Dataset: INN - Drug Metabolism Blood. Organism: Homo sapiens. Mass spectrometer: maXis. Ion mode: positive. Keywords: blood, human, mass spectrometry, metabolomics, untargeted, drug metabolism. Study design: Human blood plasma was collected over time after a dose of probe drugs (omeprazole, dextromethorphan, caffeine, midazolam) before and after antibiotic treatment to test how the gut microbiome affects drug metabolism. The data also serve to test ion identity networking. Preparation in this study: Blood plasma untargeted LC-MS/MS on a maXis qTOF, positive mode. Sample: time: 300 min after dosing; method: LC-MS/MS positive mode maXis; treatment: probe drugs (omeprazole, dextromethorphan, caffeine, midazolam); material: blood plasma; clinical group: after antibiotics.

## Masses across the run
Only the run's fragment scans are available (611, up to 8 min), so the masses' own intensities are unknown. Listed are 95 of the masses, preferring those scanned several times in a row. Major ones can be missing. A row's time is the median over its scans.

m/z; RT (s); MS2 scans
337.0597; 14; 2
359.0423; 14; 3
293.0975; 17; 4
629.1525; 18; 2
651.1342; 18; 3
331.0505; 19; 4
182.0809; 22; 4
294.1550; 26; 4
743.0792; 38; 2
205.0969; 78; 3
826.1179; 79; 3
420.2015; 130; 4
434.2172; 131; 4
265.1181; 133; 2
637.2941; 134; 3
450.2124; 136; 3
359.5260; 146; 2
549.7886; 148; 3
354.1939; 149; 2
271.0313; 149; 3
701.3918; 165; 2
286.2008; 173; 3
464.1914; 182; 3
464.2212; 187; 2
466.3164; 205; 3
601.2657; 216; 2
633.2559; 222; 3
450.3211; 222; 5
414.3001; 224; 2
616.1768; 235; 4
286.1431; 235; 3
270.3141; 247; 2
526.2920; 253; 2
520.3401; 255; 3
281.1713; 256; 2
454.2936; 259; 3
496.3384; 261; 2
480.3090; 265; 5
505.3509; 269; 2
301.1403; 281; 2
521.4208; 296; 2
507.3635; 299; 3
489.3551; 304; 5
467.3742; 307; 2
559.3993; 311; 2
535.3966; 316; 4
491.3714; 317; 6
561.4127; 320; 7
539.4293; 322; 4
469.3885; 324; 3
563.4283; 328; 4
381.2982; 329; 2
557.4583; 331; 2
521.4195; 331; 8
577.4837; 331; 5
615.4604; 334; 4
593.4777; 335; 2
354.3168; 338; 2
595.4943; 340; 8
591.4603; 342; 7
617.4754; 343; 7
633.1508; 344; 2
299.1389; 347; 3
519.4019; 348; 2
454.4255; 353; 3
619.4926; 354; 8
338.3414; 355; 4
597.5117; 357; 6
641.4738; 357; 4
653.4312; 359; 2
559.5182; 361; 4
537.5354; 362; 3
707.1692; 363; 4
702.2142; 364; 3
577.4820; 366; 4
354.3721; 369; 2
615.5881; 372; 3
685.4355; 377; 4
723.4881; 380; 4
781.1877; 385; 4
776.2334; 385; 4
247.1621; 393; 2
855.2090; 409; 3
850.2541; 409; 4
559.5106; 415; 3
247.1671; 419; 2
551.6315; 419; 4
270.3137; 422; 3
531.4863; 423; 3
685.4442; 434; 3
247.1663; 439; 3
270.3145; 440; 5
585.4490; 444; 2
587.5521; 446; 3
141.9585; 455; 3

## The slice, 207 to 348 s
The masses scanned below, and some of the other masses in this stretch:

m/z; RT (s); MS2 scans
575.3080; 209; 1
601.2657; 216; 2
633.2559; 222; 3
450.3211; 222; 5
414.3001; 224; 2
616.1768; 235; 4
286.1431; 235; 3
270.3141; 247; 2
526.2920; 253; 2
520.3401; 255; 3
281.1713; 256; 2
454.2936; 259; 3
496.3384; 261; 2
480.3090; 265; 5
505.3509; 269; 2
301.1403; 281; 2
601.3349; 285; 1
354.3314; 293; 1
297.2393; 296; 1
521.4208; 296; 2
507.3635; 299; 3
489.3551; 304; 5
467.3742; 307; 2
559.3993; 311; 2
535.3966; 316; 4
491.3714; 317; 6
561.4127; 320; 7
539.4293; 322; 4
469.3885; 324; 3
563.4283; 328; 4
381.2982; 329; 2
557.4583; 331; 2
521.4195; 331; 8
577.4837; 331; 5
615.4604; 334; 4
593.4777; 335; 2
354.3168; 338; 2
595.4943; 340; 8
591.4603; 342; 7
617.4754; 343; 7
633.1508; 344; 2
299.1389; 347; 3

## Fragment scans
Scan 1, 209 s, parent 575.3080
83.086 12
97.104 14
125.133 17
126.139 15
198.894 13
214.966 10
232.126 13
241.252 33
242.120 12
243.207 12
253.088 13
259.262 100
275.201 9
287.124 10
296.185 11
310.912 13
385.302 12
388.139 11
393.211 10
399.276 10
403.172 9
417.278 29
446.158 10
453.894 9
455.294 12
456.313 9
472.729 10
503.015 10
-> Fragments with one fitting formula: 125.133 C9H17+, 83.086 C6H11+.

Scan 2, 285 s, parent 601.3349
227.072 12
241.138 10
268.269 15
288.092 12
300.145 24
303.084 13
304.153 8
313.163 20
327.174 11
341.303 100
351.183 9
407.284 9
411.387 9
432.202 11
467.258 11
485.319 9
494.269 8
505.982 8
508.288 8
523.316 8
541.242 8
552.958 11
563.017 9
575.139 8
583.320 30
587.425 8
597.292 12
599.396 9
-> Neutral losses: H2O to 583.320. Assigned product ions: 583.320 C27H52O11P+, 341.303 C21H41O3+, 313.163 C16H25O6+. Probably LPI 18:0, C27H53O12P, as [M+H]+. (p = 0.74)

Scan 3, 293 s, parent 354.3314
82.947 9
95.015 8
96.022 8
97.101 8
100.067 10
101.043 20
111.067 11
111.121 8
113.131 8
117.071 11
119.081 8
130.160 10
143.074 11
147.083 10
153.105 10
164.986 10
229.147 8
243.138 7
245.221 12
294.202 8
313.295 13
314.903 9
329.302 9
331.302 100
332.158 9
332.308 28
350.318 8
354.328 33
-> Fragments with one fitting formula: 130.160 C8H20N+, 113.131 C8H17+, 97.101 C7H13+.

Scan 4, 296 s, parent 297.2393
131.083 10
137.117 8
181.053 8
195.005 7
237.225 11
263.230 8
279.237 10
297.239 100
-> Best ion formula, uncertain: C18H33O3+. This scan alone may not settle the call.

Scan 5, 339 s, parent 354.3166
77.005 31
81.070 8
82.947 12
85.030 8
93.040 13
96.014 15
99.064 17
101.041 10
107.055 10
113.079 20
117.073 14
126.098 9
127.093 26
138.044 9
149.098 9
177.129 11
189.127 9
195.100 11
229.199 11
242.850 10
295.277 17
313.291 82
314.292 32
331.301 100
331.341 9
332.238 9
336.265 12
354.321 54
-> Fragments with one fitting formula: 85.030 C4H5O2+.

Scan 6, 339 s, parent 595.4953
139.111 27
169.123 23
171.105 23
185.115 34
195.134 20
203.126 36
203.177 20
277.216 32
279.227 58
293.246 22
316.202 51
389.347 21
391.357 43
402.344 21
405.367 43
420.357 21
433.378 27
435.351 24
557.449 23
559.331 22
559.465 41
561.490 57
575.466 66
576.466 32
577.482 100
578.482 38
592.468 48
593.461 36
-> Neutral losses: H2O to 577.482. Assigned product ions: 577.482 C36H65O5+, 391.357 C26H47O2+, 203.126 C10H19O4+, 185.115 C10H17O3+. Best ion formula, uncertain: C36H67O6+.

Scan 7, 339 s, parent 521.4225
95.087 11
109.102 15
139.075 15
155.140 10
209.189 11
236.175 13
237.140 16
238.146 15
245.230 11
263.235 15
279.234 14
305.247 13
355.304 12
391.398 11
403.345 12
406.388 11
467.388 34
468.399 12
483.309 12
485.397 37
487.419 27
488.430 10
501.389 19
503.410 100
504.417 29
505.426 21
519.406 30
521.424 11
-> Neutral losses: H2O to 503.410, 2 H2O to 485.397, 3 H2O to 467.388. Candidate ion formulas, none certain: C32H57O5+ 0.88. If right, neutral C32H56O5, [M+H]+. Assuming C32H57O5+: assigned ions: 503.410 C32H55O4+, 485.397 C32H53O3+.

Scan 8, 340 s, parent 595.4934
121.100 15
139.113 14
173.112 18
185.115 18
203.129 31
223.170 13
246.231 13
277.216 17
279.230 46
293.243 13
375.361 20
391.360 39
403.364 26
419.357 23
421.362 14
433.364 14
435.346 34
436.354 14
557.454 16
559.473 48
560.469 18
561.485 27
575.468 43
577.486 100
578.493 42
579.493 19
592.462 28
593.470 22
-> Neutral losses: H2O to 577.486, 2 H2O to 559.473. Fragments: 577.486 C36H65O5+, 559.473 C36H63O4+, 391.360 C26H47O2+, 279.230 C18H31O2+. Best ion formula, uncertain: C36H67O6+. (p = 0.76)

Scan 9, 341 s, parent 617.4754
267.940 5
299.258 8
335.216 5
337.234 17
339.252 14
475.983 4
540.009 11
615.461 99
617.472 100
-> Assigned product ions: 335.216 C18H32NaO4+, 299.258 C18H35O3+. Best ion formula, uncertain: C36H66NaO6+.

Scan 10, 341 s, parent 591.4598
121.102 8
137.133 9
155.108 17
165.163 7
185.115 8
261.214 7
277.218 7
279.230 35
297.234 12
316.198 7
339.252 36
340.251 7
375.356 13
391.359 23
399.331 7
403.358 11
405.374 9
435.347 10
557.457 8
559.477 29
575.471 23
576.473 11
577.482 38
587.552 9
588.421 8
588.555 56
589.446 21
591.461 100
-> Best ion formula, uncertain: C36H63O6+. This scan alone may not settle the call.

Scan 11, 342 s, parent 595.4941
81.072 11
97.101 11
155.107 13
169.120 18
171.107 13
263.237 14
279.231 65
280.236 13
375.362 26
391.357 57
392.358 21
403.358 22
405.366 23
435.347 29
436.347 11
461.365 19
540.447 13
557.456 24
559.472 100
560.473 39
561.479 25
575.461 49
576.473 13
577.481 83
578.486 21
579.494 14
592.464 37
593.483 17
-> Neutral losses: H2O to 577.481, 2 H2O to 559.472. Best ion formula, uncertain: C36H67O6+. (p = 0.76)

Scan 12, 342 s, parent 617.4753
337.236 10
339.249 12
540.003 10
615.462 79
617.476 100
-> Best ion formula, uncertain: C36H66NaO6+.

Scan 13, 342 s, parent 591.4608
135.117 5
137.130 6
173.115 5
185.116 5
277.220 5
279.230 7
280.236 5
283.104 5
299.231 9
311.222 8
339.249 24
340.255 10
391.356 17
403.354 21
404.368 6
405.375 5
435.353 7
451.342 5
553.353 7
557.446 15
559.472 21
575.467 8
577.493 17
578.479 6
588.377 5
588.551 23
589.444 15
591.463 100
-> Best ion formula, uncertain: C36H63O6+. This scan alone may not settle the call.

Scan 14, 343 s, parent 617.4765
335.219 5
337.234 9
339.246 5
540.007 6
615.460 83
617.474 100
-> Best ion formula, uncertain: C36H66NaO6+. This scan alone may not settle the call.

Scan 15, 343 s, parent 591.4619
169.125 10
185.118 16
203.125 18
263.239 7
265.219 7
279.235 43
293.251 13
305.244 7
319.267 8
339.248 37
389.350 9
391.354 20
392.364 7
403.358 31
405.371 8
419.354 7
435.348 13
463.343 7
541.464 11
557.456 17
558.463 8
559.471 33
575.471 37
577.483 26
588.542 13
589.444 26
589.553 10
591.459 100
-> Best ion formula, uncertain: C36H63O6+. This ion alone may not settle the call.

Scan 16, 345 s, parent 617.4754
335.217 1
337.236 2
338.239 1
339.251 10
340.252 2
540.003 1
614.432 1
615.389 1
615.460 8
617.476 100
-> C36H66NaO6+; most likely C36H66O6 as [M+Na]+. No structure assigned. (p = 0.83)

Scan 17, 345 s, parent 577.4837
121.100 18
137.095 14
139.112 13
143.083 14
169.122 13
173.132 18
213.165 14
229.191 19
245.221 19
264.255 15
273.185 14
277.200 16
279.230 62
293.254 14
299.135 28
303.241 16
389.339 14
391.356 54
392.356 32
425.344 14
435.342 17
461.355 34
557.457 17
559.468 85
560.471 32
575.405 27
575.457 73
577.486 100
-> Neutral losses: H2O to 559.468. Best ion formula, uncertain: C36H65O5+. This scan alone may not settle the call.

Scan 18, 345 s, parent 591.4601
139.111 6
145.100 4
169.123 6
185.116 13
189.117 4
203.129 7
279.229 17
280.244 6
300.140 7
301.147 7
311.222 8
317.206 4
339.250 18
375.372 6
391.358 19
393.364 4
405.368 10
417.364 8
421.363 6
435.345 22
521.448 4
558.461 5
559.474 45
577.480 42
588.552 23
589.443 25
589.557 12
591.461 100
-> Best ion formula, uncertain: C36H63O6+. This scan alone may not settle the call.

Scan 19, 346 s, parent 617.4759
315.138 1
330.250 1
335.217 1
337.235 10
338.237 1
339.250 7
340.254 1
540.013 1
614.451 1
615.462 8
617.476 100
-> C36H66NaO6+; most likely C36H66O6 as [M+Na]+. No structure assigned. (p = 0.84)

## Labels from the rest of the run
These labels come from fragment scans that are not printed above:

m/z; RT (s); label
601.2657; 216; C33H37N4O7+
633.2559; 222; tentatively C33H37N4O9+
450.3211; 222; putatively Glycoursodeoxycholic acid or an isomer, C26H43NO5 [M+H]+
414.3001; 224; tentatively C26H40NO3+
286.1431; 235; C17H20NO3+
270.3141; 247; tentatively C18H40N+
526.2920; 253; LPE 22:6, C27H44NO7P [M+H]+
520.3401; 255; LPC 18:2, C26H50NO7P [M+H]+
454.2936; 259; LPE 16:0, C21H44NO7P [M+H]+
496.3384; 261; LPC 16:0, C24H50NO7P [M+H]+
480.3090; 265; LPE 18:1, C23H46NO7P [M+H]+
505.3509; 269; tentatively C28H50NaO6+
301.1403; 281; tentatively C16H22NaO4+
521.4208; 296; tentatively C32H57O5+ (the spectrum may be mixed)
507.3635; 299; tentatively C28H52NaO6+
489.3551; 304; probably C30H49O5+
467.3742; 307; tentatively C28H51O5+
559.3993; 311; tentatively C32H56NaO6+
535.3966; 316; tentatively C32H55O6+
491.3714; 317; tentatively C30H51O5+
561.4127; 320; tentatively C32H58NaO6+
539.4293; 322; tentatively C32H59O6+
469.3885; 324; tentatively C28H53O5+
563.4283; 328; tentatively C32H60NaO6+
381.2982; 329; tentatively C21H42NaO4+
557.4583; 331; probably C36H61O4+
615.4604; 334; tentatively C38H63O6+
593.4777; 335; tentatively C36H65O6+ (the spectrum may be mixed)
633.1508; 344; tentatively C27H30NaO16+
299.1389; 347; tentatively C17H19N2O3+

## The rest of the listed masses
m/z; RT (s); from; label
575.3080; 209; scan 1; unassigned
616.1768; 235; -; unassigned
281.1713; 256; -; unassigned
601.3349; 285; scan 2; likely LPI 18:0, C27H53O12P [M+H]+
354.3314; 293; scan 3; unassigned
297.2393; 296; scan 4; tentatively C18H33O3+
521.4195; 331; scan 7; unassigned
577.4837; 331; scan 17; tentatively C36H65O5+
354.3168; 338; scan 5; unassigned
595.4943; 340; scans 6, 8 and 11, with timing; probably [M+H]+ of the molecule that gives 617.4754 (C36H66O6)
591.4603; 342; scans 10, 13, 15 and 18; tentatively C36H63O6+
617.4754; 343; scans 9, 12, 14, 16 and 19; probably C36H66O6 [M+Na]+

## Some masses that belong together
- At 343 s, 2 masses probably come from one molecule, C36H66O6: 617.4754 [M+Na]+ and 595.4943 [M+H]+.